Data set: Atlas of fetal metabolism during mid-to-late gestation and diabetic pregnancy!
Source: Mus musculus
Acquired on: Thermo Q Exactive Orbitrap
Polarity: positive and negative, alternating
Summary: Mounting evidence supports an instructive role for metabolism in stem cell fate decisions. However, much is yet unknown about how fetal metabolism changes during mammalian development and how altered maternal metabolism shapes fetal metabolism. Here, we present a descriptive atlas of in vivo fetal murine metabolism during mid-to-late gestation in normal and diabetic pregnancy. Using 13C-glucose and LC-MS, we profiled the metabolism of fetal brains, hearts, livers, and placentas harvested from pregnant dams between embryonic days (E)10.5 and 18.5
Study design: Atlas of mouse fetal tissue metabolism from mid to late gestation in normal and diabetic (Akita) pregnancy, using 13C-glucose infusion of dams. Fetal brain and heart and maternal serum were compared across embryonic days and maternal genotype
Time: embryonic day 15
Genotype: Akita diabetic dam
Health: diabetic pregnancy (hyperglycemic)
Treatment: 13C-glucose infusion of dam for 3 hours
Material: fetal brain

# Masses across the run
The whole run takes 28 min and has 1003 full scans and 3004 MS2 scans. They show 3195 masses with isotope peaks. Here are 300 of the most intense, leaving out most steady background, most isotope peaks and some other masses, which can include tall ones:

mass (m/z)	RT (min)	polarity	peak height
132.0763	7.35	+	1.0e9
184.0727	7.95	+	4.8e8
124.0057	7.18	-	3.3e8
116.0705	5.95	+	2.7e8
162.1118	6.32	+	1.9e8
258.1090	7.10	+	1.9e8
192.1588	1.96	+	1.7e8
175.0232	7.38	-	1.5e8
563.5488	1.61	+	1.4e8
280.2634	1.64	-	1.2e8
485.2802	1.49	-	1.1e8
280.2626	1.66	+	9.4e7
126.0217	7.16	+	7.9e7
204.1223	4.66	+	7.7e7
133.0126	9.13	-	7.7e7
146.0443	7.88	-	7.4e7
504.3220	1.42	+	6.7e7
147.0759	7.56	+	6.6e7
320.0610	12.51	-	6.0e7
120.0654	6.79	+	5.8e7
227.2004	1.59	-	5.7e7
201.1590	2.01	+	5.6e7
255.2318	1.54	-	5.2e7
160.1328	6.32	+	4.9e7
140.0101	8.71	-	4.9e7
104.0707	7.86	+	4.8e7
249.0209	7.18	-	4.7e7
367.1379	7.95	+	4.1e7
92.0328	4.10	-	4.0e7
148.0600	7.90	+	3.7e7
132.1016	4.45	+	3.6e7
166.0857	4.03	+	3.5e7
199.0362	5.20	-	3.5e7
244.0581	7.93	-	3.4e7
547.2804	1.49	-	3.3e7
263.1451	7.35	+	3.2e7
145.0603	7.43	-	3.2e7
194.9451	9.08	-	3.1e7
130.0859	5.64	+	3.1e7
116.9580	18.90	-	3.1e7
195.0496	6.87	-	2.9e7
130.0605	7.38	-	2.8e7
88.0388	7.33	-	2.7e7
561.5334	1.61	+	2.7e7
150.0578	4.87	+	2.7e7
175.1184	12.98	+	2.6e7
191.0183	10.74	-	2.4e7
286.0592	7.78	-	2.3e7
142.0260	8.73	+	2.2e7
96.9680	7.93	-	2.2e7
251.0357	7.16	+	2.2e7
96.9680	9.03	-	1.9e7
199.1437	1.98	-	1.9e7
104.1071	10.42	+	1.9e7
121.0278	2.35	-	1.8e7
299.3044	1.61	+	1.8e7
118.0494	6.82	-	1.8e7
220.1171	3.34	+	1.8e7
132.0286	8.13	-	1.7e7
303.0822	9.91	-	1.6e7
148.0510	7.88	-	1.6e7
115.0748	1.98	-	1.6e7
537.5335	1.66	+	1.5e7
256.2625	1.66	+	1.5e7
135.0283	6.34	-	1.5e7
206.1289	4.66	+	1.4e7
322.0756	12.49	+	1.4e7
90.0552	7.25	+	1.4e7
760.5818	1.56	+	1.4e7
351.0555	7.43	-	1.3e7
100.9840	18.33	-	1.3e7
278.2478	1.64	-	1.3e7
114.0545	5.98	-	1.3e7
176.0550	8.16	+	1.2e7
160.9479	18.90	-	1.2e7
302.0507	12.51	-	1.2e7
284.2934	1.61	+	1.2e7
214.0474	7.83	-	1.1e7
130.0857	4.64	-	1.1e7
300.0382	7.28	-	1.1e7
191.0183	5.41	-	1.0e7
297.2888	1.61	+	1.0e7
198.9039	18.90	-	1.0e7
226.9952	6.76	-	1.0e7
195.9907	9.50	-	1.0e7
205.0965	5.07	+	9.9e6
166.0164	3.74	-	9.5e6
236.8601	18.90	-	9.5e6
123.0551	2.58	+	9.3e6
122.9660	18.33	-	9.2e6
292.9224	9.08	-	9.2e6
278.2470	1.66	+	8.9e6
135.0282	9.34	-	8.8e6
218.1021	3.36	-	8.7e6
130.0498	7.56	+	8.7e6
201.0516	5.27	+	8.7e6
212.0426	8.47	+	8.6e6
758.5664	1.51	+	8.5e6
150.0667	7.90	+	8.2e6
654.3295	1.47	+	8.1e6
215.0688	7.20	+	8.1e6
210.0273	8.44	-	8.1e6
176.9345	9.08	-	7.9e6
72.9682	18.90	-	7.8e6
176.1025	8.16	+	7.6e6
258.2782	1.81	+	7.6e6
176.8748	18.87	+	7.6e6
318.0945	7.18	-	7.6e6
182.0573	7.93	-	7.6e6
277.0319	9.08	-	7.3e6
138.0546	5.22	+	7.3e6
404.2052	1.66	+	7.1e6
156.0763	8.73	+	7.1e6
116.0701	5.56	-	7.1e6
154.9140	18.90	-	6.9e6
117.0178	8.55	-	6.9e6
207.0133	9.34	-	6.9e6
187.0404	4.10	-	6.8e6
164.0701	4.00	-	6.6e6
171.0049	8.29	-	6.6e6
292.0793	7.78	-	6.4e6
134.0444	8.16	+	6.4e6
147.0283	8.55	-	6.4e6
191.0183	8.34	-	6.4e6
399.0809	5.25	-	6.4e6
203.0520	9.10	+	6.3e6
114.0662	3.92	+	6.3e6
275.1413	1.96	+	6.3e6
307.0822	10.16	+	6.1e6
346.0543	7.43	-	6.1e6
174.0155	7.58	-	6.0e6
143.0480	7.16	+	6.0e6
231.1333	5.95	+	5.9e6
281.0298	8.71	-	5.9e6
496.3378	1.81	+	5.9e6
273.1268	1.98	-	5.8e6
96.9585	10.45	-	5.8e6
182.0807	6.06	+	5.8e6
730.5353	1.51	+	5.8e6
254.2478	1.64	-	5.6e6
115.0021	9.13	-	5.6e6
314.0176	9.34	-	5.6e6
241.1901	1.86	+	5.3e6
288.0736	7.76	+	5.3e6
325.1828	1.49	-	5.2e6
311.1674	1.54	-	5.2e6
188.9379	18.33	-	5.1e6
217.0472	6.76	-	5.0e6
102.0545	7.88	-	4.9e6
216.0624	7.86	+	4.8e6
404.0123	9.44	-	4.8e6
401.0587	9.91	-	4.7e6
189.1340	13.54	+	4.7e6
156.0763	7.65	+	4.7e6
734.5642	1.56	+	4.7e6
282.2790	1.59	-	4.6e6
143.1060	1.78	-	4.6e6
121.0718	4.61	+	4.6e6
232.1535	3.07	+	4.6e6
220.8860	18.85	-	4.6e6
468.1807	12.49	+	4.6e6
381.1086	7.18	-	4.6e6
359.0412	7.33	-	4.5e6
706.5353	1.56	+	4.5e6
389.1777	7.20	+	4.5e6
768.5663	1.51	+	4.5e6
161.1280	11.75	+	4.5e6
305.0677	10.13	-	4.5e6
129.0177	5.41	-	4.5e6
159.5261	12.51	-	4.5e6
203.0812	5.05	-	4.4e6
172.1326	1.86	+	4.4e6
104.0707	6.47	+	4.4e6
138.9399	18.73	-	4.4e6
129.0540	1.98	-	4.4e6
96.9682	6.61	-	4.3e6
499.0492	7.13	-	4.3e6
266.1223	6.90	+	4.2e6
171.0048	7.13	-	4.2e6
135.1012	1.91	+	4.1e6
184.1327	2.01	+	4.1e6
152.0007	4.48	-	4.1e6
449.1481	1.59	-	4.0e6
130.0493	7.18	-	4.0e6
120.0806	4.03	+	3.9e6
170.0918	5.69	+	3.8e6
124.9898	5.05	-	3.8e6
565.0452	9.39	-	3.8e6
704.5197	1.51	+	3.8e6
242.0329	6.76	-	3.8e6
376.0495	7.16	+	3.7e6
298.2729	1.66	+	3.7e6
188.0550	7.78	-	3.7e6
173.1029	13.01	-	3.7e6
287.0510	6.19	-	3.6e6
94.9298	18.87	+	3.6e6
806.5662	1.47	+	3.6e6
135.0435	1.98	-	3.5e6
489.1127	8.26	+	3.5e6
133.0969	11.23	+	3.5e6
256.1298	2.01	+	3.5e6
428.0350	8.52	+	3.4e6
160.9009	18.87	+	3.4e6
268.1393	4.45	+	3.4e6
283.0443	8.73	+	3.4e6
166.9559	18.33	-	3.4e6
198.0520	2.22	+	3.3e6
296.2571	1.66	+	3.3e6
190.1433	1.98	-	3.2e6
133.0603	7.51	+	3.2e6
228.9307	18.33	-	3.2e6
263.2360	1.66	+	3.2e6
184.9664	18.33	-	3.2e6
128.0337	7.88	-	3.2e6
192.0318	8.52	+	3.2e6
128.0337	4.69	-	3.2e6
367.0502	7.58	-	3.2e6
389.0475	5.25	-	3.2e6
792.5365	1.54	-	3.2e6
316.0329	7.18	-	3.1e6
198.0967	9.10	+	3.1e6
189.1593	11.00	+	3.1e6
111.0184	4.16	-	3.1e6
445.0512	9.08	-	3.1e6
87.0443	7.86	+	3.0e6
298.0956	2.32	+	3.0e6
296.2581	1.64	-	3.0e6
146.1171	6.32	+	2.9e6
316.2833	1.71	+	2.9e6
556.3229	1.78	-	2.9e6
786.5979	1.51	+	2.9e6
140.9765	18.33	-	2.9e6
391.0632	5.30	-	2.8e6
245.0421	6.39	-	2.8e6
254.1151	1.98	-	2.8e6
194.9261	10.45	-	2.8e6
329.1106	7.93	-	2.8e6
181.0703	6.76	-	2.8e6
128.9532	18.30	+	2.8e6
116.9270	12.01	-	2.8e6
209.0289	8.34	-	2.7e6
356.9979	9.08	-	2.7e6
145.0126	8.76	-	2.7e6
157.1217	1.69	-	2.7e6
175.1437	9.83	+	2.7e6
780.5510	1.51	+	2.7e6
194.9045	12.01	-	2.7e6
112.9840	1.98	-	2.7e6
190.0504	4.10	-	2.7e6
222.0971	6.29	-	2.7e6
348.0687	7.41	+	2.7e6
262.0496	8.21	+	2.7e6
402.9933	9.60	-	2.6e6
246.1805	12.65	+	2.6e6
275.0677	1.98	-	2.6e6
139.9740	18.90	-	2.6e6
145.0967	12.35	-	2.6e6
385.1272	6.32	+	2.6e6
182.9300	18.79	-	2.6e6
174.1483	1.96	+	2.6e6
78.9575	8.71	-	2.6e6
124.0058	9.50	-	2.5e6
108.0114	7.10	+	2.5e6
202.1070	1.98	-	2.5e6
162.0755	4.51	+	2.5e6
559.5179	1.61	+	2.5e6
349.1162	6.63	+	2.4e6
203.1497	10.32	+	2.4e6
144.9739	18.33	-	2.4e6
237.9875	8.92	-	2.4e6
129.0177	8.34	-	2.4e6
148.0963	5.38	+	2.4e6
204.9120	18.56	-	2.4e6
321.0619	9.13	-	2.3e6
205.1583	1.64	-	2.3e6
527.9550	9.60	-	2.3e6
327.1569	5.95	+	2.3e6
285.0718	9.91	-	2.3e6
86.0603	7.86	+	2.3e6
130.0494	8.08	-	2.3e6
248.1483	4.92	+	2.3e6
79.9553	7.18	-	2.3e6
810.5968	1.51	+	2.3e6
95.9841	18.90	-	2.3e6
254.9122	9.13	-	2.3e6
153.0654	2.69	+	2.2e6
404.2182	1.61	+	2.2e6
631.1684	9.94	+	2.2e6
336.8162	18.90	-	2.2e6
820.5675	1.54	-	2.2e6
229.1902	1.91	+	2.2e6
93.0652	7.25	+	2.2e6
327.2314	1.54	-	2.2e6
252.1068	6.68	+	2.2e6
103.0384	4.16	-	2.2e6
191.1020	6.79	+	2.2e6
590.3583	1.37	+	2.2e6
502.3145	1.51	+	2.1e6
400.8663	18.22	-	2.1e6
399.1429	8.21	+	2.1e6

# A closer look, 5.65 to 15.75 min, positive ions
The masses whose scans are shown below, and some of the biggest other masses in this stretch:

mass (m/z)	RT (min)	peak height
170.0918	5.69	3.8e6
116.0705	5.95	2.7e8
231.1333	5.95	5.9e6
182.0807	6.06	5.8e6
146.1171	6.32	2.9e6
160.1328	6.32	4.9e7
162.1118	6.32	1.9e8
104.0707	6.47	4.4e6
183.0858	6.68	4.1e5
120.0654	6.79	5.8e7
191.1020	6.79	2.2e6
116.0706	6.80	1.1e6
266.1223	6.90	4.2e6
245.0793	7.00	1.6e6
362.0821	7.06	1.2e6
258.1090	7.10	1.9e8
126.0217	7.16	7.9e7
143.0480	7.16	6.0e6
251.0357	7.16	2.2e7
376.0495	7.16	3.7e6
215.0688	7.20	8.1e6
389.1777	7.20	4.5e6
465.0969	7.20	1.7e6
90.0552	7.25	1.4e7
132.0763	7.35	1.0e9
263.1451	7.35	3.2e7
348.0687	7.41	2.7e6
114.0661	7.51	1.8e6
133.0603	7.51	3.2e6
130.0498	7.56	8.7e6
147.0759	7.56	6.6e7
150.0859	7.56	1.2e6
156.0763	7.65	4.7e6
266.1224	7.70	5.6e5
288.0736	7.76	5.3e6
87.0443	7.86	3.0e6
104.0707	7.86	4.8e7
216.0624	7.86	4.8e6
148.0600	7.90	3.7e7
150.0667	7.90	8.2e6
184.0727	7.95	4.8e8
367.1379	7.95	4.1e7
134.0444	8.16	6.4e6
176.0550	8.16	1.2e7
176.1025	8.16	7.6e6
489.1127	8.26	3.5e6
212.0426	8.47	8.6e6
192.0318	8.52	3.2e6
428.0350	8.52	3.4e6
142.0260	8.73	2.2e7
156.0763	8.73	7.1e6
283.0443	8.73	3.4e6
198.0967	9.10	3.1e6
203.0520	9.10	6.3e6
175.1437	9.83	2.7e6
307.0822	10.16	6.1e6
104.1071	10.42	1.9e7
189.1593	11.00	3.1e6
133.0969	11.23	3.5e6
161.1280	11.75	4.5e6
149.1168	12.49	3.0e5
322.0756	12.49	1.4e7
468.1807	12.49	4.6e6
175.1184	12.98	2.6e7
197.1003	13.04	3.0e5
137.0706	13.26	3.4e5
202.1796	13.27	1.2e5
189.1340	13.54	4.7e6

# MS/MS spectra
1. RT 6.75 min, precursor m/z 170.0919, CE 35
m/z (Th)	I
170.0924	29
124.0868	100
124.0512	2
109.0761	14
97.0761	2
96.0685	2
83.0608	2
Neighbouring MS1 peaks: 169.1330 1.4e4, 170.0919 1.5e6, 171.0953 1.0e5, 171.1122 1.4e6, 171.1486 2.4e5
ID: [M+H]+ of C7H11N3O2, probably 1-Methyl-L-histidine, Cn1cnc(CC(N)C(=O)O)c1. Likely class: Carboxylic acids and derivatives.
Assigned peaks: 109.0761 = C6H9N2+; 124.0868 = C6H10N3+; 170.0924 = C7H12N3O2+ precursor
Candidates for C7H11N3O2 [M+H]+, with the chance of each: 1-Methyl-L-histidine, Cn1cnc(CC(N)C(=O)O)c1: 79%; 3-methylhistidine, Cn1cncc1CC(N)C(=O)O: 4%; not listed: 17%

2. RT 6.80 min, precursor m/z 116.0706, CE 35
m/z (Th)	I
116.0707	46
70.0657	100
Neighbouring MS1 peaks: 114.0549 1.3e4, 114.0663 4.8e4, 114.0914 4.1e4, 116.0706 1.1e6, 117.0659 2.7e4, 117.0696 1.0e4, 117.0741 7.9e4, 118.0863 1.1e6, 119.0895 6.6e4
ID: Composition C5H10NO2+; not identified further. Likely class: Carboxylic acids and derivatives. A better scan would help confirm this.
Assigned peaks: 70.0657 = C4H8N+; 116.0707 = C5H10NO2+ precursor
Candidates for C5H9NO2 [M+H]+, with the chance of each: Proline, O=C(O)C1CCCN1: 29%; Allylglycine, C=CCC(N)C(=O)O: 4%; not listed: 67%

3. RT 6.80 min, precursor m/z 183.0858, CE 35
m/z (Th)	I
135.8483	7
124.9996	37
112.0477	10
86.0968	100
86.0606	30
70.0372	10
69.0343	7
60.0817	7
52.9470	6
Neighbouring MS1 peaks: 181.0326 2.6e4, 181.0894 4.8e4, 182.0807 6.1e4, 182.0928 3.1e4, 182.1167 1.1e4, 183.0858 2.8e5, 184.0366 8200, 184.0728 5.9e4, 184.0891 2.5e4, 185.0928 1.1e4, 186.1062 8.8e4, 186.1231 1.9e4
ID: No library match. Formula: undetermined. By mass alone: 86.0606 C4H8NO+, 69.0343 C4H5O+.

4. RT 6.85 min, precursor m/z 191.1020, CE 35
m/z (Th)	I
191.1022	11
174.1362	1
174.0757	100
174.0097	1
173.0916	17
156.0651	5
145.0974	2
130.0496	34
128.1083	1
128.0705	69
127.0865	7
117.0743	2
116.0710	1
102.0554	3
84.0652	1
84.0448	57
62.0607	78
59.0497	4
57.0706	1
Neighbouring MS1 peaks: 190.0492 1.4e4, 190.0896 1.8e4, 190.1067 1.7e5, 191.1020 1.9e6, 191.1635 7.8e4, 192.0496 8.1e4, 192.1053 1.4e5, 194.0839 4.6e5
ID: [M+H]+ of C7H14N2O4; best candidate, uncertain: n5-(2-hydroxyethyl)-l-glutamine, NC(CCC(=O)NCCO)C(=O)O. Likely class: Carboxylic acids and derivatives.
Assigned peaks: 59.0497 = C3H7O+; 62.0607 = C2H8NO+; 84.0448 = C4H6NO+; 127.0865 = C6H11N2O+; 128.0705 = C6H10NO2+; 130.0496 = C5H8NO3+; 156.0651 = C7H10NO3+; 173.0916 = C7H13N2O3+; 174.0757 = C7H12NO4+; 191.1022 = C7H15N2O4+ precursor
Candidates for C7H14N2O4 [M+H]+, with the chance of each: n5-(2-hydroxyethyl)-l-glutamine, NC(CCC(=O)NCCO)C(=O)O: 65%; 2-amino-5-(2-aminoethoxy)-5-oxopentanoic acid, NCCOC(=O)CCC(N)C(=O)O: 12%; not listed: 23%

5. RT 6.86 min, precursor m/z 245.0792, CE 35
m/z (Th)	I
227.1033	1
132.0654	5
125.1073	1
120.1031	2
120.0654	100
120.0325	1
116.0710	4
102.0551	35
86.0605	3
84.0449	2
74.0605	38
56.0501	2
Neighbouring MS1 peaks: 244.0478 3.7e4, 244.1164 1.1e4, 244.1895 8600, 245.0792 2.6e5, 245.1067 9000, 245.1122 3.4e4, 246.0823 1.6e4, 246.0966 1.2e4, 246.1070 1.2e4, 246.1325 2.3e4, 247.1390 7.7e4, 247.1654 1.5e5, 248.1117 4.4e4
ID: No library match. Ranked ion formulas (unconfirmed): C6H17N2O6S+, score 0.32; C8H14N4O3P+, score 0.15. By mass alone: 120.0654 C4H10NO3+, 102.0551 C4H8NO2+, 74.0605 C3H8NO+.

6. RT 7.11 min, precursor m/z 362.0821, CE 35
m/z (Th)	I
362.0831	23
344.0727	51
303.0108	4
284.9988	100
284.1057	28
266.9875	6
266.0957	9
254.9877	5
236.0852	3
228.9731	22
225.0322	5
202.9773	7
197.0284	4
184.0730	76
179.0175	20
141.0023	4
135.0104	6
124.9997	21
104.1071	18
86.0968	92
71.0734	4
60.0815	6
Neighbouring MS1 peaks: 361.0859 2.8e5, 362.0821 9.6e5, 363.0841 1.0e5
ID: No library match. Formula: undetermined. Mass differences fit H2O to 344.0727. By mass alone: 104.1071 C5H14NO+, 86.0968 C5H12N+, 60.0815 C3H10N+. Often a marker: 104.1071 (choline); isomers are possible.

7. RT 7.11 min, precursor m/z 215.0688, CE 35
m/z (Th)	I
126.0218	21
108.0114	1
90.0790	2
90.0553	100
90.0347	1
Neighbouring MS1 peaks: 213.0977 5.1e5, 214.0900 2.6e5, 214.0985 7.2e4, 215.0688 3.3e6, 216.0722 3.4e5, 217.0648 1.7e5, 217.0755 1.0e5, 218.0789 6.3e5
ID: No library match. Ranked ion formulas (unconfirmed): C5H15N2O5S+, score 0.83. If right, neutral C5H14N2O5S, [M+H]+. Under C5H15N2O5S+: assigned ions: 126.0218 C2H8NO3S+, 90.0553 C3H8NO2+.

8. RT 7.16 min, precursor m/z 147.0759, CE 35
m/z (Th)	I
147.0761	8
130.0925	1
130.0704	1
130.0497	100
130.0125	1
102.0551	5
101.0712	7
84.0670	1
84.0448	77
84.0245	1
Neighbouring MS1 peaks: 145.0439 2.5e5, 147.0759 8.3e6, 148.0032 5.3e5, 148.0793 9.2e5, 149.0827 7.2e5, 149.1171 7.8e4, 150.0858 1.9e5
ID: [M+H]+ of C5H10N2O3, probably Glutamine, NC(=O)CCC(N)C(=O)O. Likely class: Carboxylic acids and derivatives.
Assigned peaks: 84.0448 = C4H6NO+; 101.0712 = C4H9N2O+; 102.0551 = C4H8NO2+; 130.0497 = C5H8NO3+; 147.0761 = C5H11N2O3+ precursor
Candidates for C5H10N2O3 [M+H]+, with the chance of each: Glutamine, NC(=O)CCC(N)C(=O)O: 87%; not listed: 13%

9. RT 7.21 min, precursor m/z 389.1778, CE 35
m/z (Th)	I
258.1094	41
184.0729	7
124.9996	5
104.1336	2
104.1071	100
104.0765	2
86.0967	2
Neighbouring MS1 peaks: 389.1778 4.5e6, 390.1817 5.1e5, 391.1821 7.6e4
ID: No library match. Ranked ion formulas (unconfirmed): C17H26N4NaO5+, score 0.11. By mass alone: 104.1071 C5H14NO+. Often a marker: 104.1071 (choline); isomers are possible.

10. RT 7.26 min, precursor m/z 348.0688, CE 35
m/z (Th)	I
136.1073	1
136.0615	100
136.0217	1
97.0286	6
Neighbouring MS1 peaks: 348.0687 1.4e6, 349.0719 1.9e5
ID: [M+H]+ of C10H14N5O7P, probably adenosine 5'-monophosphate, Nc1ncnc2c1ncn2C1OC(COP(=O)(O)O)C(O)C1O. Likely class: Purine nucleotides.
Assigned peaks: 97.0286 = C5H5O2+; 136.0615 = C5H6N5+ protonated adenine
Candidates for C10H14N5O7P [M+H]+, with the chance of each: adenosine 5'-monophosphate, Nc1ncnc2c1ncn2C1OC(COP(=O)(O)O)C(O)C1O: 78%; 2'-Adenylic acid, Nc1ncnc2c1ncn2C1OC(CO)C(O)C1OP(=O)(O)O: 4%; not listed: 18%

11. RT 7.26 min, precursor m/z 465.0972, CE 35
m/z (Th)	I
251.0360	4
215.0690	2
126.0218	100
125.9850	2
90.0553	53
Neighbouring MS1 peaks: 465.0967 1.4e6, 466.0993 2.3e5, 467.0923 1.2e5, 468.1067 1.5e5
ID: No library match. Ranked ion formulas (unconfirmed): C13H23N4NaO11P+, score 0.57; C19H22N4O6PS+, score 0.41. If right, neutral C13H23N4O11P, [M+Na]+. By mass alone: 90.0553 C3H8NO2+.

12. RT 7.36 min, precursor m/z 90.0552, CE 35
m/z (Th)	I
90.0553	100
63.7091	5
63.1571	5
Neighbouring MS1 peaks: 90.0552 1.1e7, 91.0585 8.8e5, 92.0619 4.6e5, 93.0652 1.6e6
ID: Composition C3H8NO2+; not identified further. Possibly formed in the source.

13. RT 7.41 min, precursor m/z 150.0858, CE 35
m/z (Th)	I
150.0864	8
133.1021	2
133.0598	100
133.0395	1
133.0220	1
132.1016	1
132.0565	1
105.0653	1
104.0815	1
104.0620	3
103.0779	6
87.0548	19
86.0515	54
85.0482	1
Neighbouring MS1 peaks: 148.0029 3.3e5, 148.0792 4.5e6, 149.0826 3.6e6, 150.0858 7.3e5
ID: Ion formula probably C4H12N3O3+. Another ion of the same compound would help confirm this.
Assigned peaks: 133.0598 = C4H9N2O3+; 150.0864 = C4H12N3O3+ precursor

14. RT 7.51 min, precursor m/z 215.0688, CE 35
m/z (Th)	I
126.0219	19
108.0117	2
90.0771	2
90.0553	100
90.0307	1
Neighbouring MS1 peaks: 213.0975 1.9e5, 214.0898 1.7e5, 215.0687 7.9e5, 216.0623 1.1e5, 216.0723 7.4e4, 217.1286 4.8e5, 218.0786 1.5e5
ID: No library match. Ranked ion formulas (unconfirmed): C5H15N2O5S+, score 0.68. If right, neutral C5H14N2O5S, [M+H]+. Under C5H15N2O5S+: assigned ions: 126.0219 C2H8NO3S+, 90.0553 C3H8NO2+.

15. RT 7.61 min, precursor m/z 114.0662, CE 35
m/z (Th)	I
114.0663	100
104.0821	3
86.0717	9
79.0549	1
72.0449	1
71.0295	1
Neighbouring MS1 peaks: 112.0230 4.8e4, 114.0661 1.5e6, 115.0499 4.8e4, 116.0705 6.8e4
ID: [M+H]+ of C4H7N3O; best candidate, uncertain: Creatinine, CN1CC(=O)NC1=N.
Assigned peaks: 72.0449 = C3H6NO+; 86.0717 = C3H8N3+; 114.0663 = C4H8N3O+ precursor
Candidates, with the chance of each: Creatinine, CN1CC(=O)NC1=N as [M+H]+: 53%; Creatine, CN(CC(=O)O)C(=N)N as [M+H-H2O]+: 12%; not listed: 35%

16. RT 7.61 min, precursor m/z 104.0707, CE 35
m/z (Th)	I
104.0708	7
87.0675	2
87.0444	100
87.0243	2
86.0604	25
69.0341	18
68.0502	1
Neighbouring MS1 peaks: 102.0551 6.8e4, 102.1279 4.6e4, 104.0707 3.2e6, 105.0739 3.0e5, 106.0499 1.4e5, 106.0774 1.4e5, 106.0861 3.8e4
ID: [M+H]+ of C4H9NO2, probably gamma-Aminobutyric acid, NCCCC(=O)O.
Assigned peaks: 69.0341 = C4H5O+; 86.0604 = C4H8NO+; 87.0444 = C4H7O2+; 104.0708 = C4H10NO2+ precursor
Candidates for C4H9NO2 [M+H]+, with the chance of each: gamma-Aminobutyric acid, NCCCC(=O)O: 75%; not listed: 25%

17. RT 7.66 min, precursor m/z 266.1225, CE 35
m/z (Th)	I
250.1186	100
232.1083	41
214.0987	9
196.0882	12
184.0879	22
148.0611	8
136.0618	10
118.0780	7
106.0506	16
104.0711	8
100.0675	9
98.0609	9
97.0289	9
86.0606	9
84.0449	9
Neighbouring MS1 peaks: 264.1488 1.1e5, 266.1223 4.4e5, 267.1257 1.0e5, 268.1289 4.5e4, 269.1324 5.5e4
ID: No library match. Formula: undetermined. By mass alone: 106.0506 C3H8NO3+, 104.0711 C4H10NO2+, 98.0609 C5H8NO+, 97.0289 C5H5O2+, 86.0606 C4H8NO+, 84.0449 C4H6NO+.

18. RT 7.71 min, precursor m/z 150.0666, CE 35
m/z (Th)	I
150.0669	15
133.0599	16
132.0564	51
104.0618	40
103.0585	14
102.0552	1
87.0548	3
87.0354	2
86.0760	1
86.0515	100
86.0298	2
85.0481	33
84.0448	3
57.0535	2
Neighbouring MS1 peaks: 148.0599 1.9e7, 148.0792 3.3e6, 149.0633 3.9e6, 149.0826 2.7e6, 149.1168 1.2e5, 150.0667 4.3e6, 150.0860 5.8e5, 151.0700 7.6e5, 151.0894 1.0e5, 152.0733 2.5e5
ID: Composition C5H10NO4+; not identified further. The selected precursor is its M+2 isotope peak.

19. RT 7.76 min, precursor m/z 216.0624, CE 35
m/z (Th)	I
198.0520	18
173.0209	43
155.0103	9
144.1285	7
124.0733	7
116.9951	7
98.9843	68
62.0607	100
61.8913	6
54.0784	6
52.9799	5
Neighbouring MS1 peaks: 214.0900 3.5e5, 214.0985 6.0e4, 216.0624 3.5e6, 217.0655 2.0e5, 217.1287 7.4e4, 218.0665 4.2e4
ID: [M+H]+ of C5H14NO6P, probably glycerol-3-phosphoethanolamine, NCCOP(=O)(O)OCC(O)CO. Likely class: Glycerophospholipids.
Assigned peaks: 62.0607 = C2H8NO+; 98.9843 = H4O4P+; 155.0103 = C3H8O5P+; 173.0209 = C3H10O6P+; 198.0520 = C5H13NO5P+
Candidates for C5H14NO6P [M+H]+, with the chance of each: glycerol-3-phosphoethanolamine, NCCOP(=O)(O)OCC(O)CO: 86%; not listed: 14%

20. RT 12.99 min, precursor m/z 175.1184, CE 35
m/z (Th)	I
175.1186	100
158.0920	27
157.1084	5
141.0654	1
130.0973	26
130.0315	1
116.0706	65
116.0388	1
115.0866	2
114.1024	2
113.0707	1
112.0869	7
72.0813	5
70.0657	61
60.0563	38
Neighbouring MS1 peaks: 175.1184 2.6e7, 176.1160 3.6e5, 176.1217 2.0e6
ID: C6H14N4O2, seen as [M+H]+. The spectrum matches Arginine, N=C(N)NCCCC(N)C(=O)O (MSI level 2).
Assigned peaks: 70.0657 = C4H8N+; 72.0813 = C4H10N+; 112.0869 = C5H10N3+; 113.0707 = C5H9N2O+; 114.1024 = C5H12N3+; 115.0866 = C5H11N2O+; 116.0706 = C5H10NO2+ from *CCCC(N)C(=O)O; 130.0973 = C5H12N3O+; 157.1084 = C6H13N4O+; 158.0920 = C6H12N3O2+; 175.1186 = C6H15N4O2+ precursor

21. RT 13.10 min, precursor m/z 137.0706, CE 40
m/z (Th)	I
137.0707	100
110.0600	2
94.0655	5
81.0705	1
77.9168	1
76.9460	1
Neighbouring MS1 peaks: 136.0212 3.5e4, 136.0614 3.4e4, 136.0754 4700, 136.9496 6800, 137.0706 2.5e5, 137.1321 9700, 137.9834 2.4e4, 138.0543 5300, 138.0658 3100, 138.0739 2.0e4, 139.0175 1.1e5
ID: Composition C7H9N2O+; not identified further.
Assigned peaks: 81.0705 = C6H9+; 94.0655 = C6H8N+; 110.0600 = C6H8NO+; 137.0707 = C7H9N2O+ precursor

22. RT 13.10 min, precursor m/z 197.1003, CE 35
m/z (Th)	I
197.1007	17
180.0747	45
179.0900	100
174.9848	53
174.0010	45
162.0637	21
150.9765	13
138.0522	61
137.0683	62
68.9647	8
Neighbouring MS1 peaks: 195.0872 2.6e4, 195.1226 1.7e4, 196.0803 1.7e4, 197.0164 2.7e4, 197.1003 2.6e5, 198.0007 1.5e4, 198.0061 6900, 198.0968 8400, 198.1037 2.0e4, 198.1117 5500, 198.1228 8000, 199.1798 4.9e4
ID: Appears at about the same time as scan 20, and together they fit one molecule, C6H14N4O2, as [M+H]+ there and [M+Na]+ here. Formula C6H14N4O2, ion [M+Na]+. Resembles Arginine (N=C(N)NCCCC(N)C(=O)O) but not peak for peak; possibly an isomer. Class: Organic acids and derivatives / Carboxylic acids and derivatives.
Assigned peaks: 137.0683 = C5H10N2NaO+; 138.0522 = C5H9NNaO2+; 179.0900 = C6H12N4NaO+; 180.0747 = C6H11N3NaO2+; 197.1007 = C6H14N4NaO2+ precursor

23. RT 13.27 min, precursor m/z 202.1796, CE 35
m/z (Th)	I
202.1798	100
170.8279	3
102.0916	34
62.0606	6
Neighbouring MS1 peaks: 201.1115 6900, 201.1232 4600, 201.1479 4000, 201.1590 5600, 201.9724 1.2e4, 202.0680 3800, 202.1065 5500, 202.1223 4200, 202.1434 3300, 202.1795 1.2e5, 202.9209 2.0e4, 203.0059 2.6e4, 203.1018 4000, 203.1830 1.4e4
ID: Composition C11H24NO2+; not identified further.
Assigned peaks: 62.0606 = C2H8NO+; 102.0916 = C5H12NO+; 202.1798 = C11H24NO2+ precursor
Candidates for C11H23NO2 [M+H]+, with the chance of each: 4-Hydroxy-1-(2-hydroxyethyl)-2,2,6,6-tetramethylpiperidine, CC1(C)CC(O)CC(C)(C)N1CCO: 24%; not listed: 76%

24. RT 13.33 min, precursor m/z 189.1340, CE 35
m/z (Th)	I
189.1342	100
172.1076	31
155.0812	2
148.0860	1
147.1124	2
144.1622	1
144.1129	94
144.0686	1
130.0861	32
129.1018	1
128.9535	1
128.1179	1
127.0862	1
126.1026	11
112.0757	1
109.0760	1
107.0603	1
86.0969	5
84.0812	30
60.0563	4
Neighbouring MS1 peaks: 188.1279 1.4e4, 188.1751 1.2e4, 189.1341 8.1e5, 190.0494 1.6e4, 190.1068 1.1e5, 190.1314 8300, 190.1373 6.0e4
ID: Neutral formula C7H16N4O2 ([M+H]+); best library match Homoarginine, SMILES N=C(N)NCCCCC(N)C(=O)O.
Assigned peaks: 84.0812 = C5H10N+; 86.0969 = C5H12N+; 112.0757 = C6H10NO+; 126.1026 = C6H12N3+; 127.0862 = C6H11N2O+; 128.1179 = C6H14N3+; 129.1018 = C6H13N2O+; 130.0861 = C6H12NO2+ from *CCCCC(N)C(=O)O; 144.1129 = C6H14N3O+; 147.1124 = C6H15N2O2+; 172.1076 = C7H14N3O2+; 189.1342 = C7H17N4O2+ precursor

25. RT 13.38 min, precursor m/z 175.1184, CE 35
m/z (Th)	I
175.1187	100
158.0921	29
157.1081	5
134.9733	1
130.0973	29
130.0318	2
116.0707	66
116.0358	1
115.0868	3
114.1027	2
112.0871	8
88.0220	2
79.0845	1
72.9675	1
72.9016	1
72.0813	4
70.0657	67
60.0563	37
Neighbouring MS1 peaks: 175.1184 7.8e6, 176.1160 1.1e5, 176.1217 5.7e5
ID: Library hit: Arginine; C6H14N4O2; [M+H]+; NC(CCCNC(=N)N)C(=O)O. Class: Carboxylic acids and derivatives.
Assigned peaks: 70.0657 = C4H8N+; 72.0813 = C4H10N+; 112.0871 = C5H10N3+; 114.1027 = C5H12N3+; 115.0868 = C5H11N2O+; 116.0707 = C5H10NO2+ from *CCCC(N)C(=O)O; 130.0973 = C5H12N3O+; 157.1081 = C6H13N4O+; 158.0921 = C6H12N3O2+; 175.1187 = C6H15N4O2+ precursor

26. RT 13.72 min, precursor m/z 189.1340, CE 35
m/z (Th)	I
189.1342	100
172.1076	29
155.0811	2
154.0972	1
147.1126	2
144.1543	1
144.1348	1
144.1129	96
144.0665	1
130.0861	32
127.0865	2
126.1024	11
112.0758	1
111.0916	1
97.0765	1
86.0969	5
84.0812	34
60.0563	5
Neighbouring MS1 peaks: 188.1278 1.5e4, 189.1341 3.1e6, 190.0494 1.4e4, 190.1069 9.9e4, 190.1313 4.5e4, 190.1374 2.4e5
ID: Neutral formula C7H16N4O2 ([M+H]+); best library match Homoarginine, SMILES C(CCCC(N)C(=O)O)NC(=N)N. Compound class: Organic acids and derivatives / Carboxylic acids and derivatives.
Assigned peaks: 84.0812 = C5H10N+; 86.0969 = C5H12N+; 111.0916 = C6H11N2+; 112.0758 = C6H10NO+; 126.1024 = C6H12N3+; 127.0865 = C6H11N2O+; 130.0861 = C6H12NO2+ from *CCCCC(N)C(=O)O; 144.1129 = C6H14N3O+; 147.1126 = C6H15N2O2+; 172.1076 = C7H14N3O2+; 189.1342 = C7H17N4O2+ precursor

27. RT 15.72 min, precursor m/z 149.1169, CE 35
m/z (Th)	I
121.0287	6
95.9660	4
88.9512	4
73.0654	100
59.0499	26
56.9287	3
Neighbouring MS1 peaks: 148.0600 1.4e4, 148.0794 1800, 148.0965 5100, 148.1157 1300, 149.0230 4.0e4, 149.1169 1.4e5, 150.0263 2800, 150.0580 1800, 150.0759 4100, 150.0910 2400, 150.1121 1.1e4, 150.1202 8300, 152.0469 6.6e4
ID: Likely formula C7H16O3 ([M+H]+, ion C7H17O3+). Likely class: Organooxygen compounds.
Assigned peaks: 59.0499 = C3H7O+; 73.0654 = C4H9O+
Candidates for C7H16O3 [M+H]+, with the chance of each: 1-(1-methoxypropan-2-yloxy)propan-2-ol, COCC(C)OCC(C)O: 21%; 2-(2-methoxypropoxy)propan-1-ol, COC(C)COC(C)CO: 3%; not listed: 76%

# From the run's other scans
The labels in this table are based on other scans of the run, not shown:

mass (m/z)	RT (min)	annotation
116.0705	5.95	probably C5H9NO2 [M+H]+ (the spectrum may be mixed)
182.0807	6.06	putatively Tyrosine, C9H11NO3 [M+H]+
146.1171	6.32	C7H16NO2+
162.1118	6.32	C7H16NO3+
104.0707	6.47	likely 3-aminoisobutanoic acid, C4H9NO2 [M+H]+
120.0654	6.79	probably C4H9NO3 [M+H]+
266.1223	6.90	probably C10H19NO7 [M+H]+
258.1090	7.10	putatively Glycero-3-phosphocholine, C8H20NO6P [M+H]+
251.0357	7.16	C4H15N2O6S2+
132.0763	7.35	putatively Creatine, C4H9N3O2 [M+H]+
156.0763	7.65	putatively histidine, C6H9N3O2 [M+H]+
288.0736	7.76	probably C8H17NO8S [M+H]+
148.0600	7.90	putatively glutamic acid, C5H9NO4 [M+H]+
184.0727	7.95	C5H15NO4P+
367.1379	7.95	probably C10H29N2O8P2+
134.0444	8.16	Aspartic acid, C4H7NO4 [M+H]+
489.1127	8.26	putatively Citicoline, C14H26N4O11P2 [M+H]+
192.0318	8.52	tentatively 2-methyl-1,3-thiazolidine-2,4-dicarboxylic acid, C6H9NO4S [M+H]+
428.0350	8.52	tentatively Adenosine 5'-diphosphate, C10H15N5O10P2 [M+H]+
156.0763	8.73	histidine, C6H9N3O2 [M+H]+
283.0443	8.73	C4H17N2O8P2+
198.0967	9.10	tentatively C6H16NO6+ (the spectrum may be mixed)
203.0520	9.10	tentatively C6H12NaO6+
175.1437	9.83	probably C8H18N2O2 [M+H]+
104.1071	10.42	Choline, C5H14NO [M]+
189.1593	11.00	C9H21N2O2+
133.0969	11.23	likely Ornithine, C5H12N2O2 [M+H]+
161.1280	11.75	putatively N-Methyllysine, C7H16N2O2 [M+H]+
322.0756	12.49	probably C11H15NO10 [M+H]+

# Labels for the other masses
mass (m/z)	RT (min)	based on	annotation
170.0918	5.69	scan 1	likely 1-Methyl-L-histidine, C7H11N3O2 [M+H]+
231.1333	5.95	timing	probably [2M+H]+ of the molecule that gives 116.0705 (C5H9NO2)
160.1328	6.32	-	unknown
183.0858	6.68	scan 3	unknown
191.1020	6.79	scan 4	tentatively n5-(2-hydroxyethyl)-l-glutamine, C7H14N2O4 [M+H]+
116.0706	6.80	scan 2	probably C5H10NO2+
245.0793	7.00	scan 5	unknown
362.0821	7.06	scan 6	unknown
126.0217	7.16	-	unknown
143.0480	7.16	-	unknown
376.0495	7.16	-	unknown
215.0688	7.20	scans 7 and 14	unknown
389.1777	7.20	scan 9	unknown
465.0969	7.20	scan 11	unknown
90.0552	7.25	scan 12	probably C3H8NO2+
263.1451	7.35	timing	probably [2M+H]+ of the molecule that gives 132.0763 (putatively Creatine)
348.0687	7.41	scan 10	likely adenosine 5'-monophosphate, C10H14N5O7P [M+H]+
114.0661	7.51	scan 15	tentatively Creatinine, C4H7N3O [M+H]+
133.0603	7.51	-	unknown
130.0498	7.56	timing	probably [M+H-NH3]+ of the molecule that gives 147.0759 (likely Glutamine)
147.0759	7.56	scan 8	likely Glutamine, C5H10N2O3 [M+H]+
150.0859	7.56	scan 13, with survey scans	probably an isotope peak of 149.0826, and not the ion that its scan alone suggests
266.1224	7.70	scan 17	unknown
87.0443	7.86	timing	probably [M+H-NH3]+ of the molecule that gives 104.0707 (likely gamma-Aminobutyric acid)
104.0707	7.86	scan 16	likely gamma-Aminobutyric acid, C4H9NO2 [M+H]+
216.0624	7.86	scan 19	likely glycerol-3-phosphoethanolamine, C5H14NO6P [M+H]+
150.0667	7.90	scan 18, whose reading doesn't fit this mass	unknown
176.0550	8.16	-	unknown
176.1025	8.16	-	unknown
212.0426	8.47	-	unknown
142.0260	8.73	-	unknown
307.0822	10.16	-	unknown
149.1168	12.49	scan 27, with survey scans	probably an isotope peak of 147.1124, and not the ion that its scan alone suggests
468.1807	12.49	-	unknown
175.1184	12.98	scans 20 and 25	putatively Arginine, C6H14N4O2 [M+H]+
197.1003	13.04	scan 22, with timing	probably [M+Na]+ of the molecule that gives 175.1184 (putatively Arginine)
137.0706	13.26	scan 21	C7H9N2O+
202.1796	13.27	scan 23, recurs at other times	C11H24NO2+ (perhaps background, or a peak's tail)
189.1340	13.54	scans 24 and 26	putatively Homoarginine, C7H16N4O2 [M+H]+

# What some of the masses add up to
- At 5.95 min, 2 masses probably come from one molecule, C5H9NO2: 116.0705 [M+H]+ and 231.1333 [2M+H]+.
- At 7.35 min, 2 masses probably come from one molecule, putatively Creatine (C4H9N3O2): 132.0763 [M+H]+ and 263.1451 [2M+H]+.
- At 7.56 min, 2 masses probably come from one molecule, likely Glutamine (C5H10N2O3): 147.0759 [M+H]+ and 130.0498 [M+H-NH3]+.
- At 7.86 min, 2 masses probably come from one molecule, likely gamma-Aminobutyric acid (C4H9NO2): 104.0707 [M+H]+ and 87.0443 [M+H-NH3]+.
- At 12.98 min, 2 masses probably come from one molecule, putatively Arginine (C6H14N4O2): 175.1184 [M+H]+ and 197.1003 [M+Na]+.